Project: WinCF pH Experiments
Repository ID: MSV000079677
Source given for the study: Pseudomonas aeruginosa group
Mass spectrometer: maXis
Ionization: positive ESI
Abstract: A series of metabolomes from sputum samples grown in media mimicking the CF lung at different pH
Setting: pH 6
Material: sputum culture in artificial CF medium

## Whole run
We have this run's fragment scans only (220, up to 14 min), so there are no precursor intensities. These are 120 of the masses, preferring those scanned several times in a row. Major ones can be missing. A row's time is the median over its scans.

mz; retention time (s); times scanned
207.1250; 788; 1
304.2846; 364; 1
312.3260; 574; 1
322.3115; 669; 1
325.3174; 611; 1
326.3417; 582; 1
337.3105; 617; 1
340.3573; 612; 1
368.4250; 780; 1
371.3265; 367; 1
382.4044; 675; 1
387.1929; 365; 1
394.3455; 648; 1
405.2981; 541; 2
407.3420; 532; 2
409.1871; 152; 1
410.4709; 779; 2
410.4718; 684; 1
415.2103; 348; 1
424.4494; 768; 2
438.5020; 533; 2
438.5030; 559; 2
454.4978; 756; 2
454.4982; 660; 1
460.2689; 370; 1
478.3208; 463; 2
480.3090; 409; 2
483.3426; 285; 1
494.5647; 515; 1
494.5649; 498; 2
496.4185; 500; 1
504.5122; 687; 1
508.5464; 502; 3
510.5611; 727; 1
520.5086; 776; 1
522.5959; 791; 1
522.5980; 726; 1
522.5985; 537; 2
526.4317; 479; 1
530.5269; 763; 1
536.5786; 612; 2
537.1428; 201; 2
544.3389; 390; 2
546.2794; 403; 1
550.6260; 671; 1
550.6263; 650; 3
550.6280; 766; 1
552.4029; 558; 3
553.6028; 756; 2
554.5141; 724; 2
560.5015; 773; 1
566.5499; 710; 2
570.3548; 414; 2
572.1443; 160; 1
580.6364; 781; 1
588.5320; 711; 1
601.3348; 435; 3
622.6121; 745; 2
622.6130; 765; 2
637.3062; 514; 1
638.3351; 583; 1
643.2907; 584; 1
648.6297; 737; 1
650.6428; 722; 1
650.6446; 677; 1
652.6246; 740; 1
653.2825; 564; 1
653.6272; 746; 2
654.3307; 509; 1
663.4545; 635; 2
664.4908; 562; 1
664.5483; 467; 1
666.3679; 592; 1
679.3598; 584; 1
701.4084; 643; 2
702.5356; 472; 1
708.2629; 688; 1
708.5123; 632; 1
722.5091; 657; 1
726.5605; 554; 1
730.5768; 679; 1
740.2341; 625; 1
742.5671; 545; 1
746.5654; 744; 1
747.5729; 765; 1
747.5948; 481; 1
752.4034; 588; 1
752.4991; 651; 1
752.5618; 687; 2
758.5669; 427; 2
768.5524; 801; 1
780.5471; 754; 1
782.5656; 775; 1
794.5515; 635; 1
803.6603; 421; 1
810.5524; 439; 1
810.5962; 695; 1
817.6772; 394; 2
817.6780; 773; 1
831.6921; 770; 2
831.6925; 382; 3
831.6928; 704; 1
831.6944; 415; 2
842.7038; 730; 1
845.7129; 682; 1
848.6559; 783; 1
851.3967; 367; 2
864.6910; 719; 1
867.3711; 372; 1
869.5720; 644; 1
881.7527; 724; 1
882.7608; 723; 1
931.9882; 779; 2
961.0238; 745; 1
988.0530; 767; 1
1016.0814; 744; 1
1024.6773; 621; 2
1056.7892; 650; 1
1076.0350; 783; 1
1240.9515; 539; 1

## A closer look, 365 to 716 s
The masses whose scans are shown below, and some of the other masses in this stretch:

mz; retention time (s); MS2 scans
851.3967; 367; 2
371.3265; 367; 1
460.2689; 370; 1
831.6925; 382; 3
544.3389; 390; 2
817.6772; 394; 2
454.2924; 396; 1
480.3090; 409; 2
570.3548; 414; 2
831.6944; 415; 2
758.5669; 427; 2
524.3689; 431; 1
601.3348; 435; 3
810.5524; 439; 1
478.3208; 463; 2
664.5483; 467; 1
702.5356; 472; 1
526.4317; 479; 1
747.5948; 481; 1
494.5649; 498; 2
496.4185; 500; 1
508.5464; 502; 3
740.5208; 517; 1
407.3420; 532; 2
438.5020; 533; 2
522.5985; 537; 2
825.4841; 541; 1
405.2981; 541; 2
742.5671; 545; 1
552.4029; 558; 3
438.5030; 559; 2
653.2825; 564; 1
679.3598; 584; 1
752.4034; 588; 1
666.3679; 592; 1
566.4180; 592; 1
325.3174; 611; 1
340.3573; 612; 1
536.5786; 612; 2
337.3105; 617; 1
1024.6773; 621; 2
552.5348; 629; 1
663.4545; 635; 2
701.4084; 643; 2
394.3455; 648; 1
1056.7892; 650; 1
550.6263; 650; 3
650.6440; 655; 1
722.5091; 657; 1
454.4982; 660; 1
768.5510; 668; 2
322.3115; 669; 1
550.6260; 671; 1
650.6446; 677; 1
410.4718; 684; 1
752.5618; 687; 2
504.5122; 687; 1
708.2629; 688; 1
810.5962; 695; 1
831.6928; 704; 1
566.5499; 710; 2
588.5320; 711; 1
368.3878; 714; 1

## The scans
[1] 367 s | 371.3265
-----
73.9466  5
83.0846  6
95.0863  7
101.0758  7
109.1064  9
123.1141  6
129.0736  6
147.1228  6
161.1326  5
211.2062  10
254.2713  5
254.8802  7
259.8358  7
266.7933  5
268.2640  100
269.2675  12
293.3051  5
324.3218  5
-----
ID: Ion formula C21H43N2O3+; adduct and structure open.
Peak formulas, by exact mass:
  m/z 268.2640 C17H34NO+
  m/z 211.2062 C14H27O+
  m/z 161.1326 C12H17+
  m/z 95.0863 C7H11+
  m/z 83.0846 C6H11+

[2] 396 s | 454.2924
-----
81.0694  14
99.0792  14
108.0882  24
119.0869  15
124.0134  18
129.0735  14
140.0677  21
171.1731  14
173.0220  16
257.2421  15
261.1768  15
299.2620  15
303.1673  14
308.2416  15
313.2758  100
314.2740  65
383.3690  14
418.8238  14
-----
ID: Lipid: LPE 16:0 (C21H44NO7P, [M+H]+).
Peak formulas, by exact mass:
  m/z 171.1731 C11H23O+
  m/z 81.0694 C6H9+

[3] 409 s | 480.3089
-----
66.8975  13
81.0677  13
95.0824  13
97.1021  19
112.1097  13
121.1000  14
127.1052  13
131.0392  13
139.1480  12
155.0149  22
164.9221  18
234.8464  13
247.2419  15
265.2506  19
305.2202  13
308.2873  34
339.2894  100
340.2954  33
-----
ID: Lipid: LPE 18:1 (C23H46NO7P, [M+H]+).
Peak formulas, by exact mass:
  m/z 339.2894 C21H39O3+
  m/z 265.2506 C18H33O+
  m/z 247.2419 C18H31+
  m/z 139.1480 C10H19+
  m/z 121.1000 C9H13+
  m/z 97.1021 C7H13+

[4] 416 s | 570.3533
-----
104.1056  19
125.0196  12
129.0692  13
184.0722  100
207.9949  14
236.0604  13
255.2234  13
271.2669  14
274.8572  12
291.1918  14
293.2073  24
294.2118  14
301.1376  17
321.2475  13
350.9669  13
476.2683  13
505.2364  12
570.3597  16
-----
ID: Fragments are those of a lysophosphatidylcholine. Mass fits LPC 22:5, C30H52NO7P, as [M+H]+.
Peak formulas, by exact mass:
  m/z 570.3597 C30H53NO7P+ (precursor)
  m/z 476.2683 C27H41O5P+•
  m/z 129.0692 C10H9+

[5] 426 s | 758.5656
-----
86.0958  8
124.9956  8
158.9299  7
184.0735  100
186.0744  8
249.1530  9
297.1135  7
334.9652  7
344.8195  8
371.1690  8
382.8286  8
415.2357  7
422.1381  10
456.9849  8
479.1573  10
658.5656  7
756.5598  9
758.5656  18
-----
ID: Lipid: PC 34:2 (C42H80NO8P, [M+H]+).
Peak formulas, by exact mass:
  m/z 297.1135 C18H17O4+
  m/z 86.0958 C5H12N+

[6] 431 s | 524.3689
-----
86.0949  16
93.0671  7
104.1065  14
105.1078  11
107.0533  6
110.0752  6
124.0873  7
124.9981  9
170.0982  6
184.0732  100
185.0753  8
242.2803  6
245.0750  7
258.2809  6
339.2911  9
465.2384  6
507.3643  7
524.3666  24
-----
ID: lysophosphatidylcholine; LPC 18:0; C26H54NO7P; [M+H]+.
Peak formulas, by exact mass:
  m/z 524.3666 C26H55NO7P+ (precursor)
  m/z 104.1065 C5H14NO+

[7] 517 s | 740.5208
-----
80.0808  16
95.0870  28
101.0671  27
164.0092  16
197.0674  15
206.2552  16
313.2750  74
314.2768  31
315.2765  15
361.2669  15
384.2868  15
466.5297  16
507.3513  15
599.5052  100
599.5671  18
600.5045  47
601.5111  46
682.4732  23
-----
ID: Ion formula C41H75NO8P+; adduct and structure open. Likely class: Glycerophospholipids.
Peak formulas, by exact mass:
  m/z 599.5052 C39H67O4+
  m/z 313.2750 C19H37O3+
  m/z 197.0674 C9H11NO4+•

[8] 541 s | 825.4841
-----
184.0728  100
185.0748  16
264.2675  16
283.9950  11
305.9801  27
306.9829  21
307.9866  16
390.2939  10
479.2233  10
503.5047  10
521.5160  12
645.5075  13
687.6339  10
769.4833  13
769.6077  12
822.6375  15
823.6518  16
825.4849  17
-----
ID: No confident formula. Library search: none.

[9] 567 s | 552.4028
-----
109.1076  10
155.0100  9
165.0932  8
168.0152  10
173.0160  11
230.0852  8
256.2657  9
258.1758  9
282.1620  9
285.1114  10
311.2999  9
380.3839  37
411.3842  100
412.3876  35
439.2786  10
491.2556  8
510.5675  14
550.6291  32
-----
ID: LPE 23:0, C28H58NO7P, [M+H]+; lysophosphatidylethanolamine by its class-specific fragments.
Peak formulas, by exact mass:
  m/z 439.2786 C21H44O7P+
  m/z 411.3842 C26H51O3+
  m/z 155.0100 C3H8O5P+

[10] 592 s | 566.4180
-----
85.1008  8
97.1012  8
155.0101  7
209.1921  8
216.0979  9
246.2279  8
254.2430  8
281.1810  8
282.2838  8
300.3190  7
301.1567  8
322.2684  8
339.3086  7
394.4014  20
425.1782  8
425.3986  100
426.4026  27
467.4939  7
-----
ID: Level 3: LPE 24:0 | C29H60NO7P | [M+H]+.
Peak formulas, by exact mass:
  m/z 425.3986 C27H53O3+
  m/z 394.4014 C26H52NO+
  m/z 216.0979 C6H19NO5P+
  m/z 155.0101 C3H8O5P+
  m/z 97.1012 C7H13+
  m/z 85.1008 C6H13+

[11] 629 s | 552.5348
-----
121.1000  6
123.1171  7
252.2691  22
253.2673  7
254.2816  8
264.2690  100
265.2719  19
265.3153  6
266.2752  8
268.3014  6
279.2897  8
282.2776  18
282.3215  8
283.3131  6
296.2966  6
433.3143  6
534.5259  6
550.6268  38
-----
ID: The fragments point to ceramide: Cer 18:1;O2/17:0, C35H69NO3, [M+H]+.
Peak formulas, by exact mass:
  m/z 534.5259 C35H68NO2+
  m/z 282.2776 C18H36NO+
  m/z 268.3014 C18H38N+
  m/z 264.2690 C18H34N+
  m/z 252.2691 C17H34N+
  m/z 123.1171 C9H15+
  m/z 121.1000 C9H13+

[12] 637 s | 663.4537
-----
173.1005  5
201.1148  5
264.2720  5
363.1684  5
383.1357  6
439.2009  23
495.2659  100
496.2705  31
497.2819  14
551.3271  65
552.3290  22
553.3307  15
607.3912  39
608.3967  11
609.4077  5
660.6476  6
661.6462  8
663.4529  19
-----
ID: C42H63O4P, [M+H]+: Tris(2,4-di-tert-butylphenyl)phosphate or an isomer (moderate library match). CC(C)(C)c1ccc(OP(=O)(Oc2ccc(C(C)(C)C)cc2C(C)(C)C)Oc2ccc(C(C)(C)C)cc2C(C)(C)C)c(C(C)(C)C)c1. Class: Organic acids and derivatives / Organic phosphoric acids and derivatives.
Peak formulas, by exact mass:
  m/z 663.4529 C42H64O4P+ (precursor)
  m/z 607.3912 C38H56O4P+
  m/z 551.3271 C34H48O4P+
  m/z 495.2659 C30H40O4P+
  m/z 439.2009 C26H32O4P+

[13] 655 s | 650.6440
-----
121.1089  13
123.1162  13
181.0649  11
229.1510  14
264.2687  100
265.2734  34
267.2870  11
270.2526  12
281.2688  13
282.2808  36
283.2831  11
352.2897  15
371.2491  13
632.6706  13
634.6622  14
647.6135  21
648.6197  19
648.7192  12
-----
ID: Lipid: Cer 18:1;O2/24:0 (C42H83NO3, [M+H]+).
Peak formulas, by exact mass:
  m/z 264.2687 C18H34N+
  m/z 123.1162 C9H15+

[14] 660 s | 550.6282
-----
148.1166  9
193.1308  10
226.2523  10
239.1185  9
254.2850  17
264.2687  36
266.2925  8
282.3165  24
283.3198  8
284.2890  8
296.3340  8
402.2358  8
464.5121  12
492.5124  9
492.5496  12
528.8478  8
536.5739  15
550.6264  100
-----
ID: Ion formula probably C38H80N+.

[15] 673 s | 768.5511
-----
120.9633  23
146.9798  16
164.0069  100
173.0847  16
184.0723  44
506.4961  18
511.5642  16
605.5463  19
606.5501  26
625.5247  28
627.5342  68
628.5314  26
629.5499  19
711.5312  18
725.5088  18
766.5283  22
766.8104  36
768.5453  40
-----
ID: Ion formula probably C41H80NNaO8P+. Likely class: Glycerophospholipids.
Peak formulas, by exact mass:
  m/z 768.5453 C41H80NNaO8P+ (precursor)
  m/z 725.5088 C39H75NaO8P+
  m/z 628.5314 C40H70NO4+

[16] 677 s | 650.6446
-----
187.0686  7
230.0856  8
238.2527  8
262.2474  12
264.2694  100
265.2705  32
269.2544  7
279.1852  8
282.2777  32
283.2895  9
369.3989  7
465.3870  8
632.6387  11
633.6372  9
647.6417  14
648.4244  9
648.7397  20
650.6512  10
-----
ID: The fragments point to ceramide: Cer 18:1;O2/24:0, C42H83NO3, [M+H]+.
Peak formulas, by exact mass:
  m/z 650.6512 C42H84NO3+ (precursor)
  m/z 282.2777 C18H36NO+
  m/z 264.2694 C18H34N+
  m/z 238.2527 C16H32N+

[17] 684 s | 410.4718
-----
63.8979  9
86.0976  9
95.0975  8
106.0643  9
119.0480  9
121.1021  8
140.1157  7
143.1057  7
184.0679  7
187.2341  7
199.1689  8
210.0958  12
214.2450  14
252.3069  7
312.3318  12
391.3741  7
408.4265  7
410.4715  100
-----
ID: Ion formula probably C28H60N+.

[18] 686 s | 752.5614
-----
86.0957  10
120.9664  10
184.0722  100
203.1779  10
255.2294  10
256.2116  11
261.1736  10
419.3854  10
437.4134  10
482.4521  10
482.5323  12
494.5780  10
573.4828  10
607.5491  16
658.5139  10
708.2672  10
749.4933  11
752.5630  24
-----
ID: Ion formula probably C43H79NO7P+. Likely class: Glycerophospholipids.
Peak formulas, by exact mass:
  m/z 752.5630 C43H79NO7P+ (precursor)
  m/z 658.5139 C37H73NO6P+
  m/z 437.4134 C32H53+
  m/z 419.3854 C28H51O2+
  m/z 203.1779 C15H23+
  m/z 86.0957 C5H12N+

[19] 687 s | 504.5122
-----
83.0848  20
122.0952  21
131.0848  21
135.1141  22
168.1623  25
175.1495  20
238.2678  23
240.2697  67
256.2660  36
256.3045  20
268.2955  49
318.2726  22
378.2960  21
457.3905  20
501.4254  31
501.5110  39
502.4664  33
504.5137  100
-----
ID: Ion formula probably C32H67NNaO+. This ion alone may not settle the call. Some main peaks are unassigned, so the spectrum may be mixed.

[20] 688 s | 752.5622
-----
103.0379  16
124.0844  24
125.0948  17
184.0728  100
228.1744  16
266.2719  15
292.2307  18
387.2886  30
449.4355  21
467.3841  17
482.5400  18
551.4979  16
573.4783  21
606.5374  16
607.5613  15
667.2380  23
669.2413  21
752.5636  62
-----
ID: Ion formula probably C43H79NO7P+.
Peak formulas, by exact mass:
  m/z 752.5636 C43H79NO7P+ (precursor)
  m/z 607.5613 C39H75O4+
  m/z 467.3841 C25H56O5P+
  m/z 449.4355 C30H57O2+
  m/z 387.2886 C25H39O3+
  m/z 228.1744 C16H22N+
  m/z 103.0379 C4H7O3+

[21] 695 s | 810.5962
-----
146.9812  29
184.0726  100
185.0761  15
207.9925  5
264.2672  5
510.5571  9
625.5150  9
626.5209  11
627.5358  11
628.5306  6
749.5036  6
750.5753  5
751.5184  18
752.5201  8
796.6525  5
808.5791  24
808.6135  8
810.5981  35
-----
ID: C46H85NO8P+; most likely C46H84NO8P as [M+H]+. No structure assigned. Likely class: Glycerophospholipids.
Peak formulas, by exact mass:
  m/z 810.5981 C46H85NO8P+ (precursor)
  m/z 750.5753 C44H81NO6P+
  m/z 628.5306 C40H70NO4+
  m/z 627.5358 C41H71O4+
  m/z 510.5571 C34H72NO+
  m/z 264.2672 C18H34N+

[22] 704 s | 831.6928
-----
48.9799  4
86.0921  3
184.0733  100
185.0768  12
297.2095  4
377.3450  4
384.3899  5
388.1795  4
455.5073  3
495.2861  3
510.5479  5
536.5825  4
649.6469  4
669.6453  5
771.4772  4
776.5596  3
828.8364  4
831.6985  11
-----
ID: Ion formula probably C47H96N2O7P+.
Peak formulas, by exact mass:
  m/z 831.6985 C47H96N2O7P+ (precursor)
  m/z 649.6469 C43H85O3+

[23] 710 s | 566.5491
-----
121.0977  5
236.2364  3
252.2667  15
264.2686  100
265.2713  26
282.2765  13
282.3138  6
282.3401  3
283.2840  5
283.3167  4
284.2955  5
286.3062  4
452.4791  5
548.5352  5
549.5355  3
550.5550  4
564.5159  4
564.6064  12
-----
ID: ceramide; Cer 18:1;O2/18:0; C36H71NO3; [M+H]+. Double-bond positions are not determined.
Peak formulas, by exact mass:
  m/z 452.4791 C30H62NO+
  m/z 284.2955 C18H38NO+
  m/z 282.3138 C19H40N+
  m/z 264.2686 C18H34N+
  m/z 252.2667 C17H34N+

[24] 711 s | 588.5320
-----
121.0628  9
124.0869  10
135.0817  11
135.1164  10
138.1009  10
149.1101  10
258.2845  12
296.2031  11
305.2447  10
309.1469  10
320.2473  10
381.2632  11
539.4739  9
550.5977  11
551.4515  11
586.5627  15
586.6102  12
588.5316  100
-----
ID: Comes out with scan 23, and the two masses fit one molecule, C36H71NO3, as [M+H]+ there and [M+Na]+ here. So this ion is probably C36H71NNaO3+.

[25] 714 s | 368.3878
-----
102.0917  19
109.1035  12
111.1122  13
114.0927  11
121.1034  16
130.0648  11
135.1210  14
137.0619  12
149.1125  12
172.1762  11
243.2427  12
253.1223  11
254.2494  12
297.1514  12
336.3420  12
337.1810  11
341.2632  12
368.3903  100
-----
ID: Ion formula probably C24H50NO+. A better scan would help confirm this.

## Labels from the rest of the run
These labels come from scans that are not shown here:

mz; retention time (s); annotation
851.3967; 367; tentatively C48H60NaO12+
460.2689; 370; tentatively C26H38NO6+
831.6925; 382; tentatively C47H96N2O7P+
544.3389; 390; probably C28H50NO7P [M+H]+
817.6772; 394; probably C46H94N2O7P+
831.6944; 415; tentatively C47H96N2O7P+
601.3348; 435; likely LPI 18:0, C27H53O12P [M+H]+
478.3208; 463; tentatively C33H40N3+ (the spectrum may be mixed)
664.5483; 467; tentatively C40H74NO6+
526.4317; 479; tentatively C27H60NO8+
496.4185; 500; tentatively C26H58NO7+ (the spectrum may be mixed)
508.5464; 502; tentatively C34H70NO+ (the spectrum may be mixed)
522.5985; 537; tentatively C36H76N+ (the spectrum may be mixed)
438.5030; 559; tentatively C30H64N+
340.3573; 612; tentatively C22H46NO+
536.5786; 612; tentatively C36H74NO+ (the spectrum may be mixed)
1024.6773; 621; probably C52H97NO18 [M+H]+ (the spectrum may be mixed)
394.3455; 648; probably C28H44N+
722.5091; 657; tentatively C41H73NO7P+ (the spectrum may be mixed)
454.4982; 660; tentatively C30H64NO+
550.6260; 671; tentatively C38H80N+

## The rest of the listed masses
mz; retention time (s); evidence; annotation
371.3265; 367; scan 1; C21H43N2O3+
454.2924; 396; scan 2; LPE 16:0, C21H44NO7P [M+H]+
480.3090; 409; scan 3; LPE 18:1, C23H46NO7P [M+H]+
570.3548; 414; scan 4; LPC 22:5, C30H52NO7P [M+H]+
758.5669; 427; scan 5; PC 34:2, C42H80NO8P [M+H]+
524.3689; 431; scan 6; LPC 18:0, C26H54NO7P [M+H]+
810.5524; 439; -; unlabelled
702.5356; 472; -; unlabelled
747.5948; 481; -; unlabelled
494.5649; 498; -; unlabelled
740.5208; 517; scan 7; C41H75NO8P+
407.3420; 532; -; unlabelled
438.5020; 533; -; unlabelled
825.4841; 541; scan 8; unlabelled
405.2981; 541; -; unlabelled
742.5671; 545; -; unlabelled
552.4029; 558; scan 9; LPE 23:0, C28H58NO7P [M+H]+
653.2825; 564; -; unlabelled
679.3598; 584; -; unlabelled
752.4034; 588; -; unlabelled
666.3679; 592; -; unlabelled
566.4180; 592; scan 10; LPE 24:0, C29H60NO7P [M+H]+
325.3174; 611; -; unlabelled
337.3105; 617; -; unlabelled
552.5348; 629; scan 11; Cer 18:1;O2/17:0, C35H69NO3 [M+H]+
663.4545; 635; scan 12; tentatively Tris(2,4-di-tert-butylphenyl)phosphate or an isomer, C42H63O4P [M+H]+, usually a lab contaminant
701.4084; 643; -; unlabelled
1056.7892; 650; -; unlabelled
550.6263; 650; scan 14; tentatively C38H80N+
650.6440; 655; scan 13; Cer 18:1;O2/24:0, C42H83NO3 [M+H]+
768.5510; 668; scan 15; tentatively C41H80NNaO8P+
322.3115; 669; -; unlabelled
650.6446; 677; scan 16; Cer 18:1;O2/24:0, C42H83NO3 [M+H]+
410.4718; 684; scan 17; tentatively C28H60N+
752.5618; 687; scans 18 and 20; tentatively C43H79NO7P+
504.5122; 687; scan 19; tentatively C32H67NNaO+ (the spectrum may be mixed)
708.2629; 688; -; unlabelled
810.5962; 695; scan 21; probably C46H84NO8P [M+H]+
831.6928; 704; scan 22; tentatively C47H96N2O7P+
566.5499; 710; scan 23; Cer 18:1;O2/18:0, C36H71NO3 [M+H]+
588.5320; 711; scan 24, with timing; probably [M+Na]+ of the molecule that gives 566.5499 (Cer 18:1;O2/18:0)
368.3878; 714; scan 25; tentatively C24H50NO+

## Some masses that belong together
- At 710 s, 2 masses probably come from one molecule, Cer 18:1;O2/18:0 (C36H71NO3): 566.5499 [M+H]+ and 588.5320 [M+Na]+.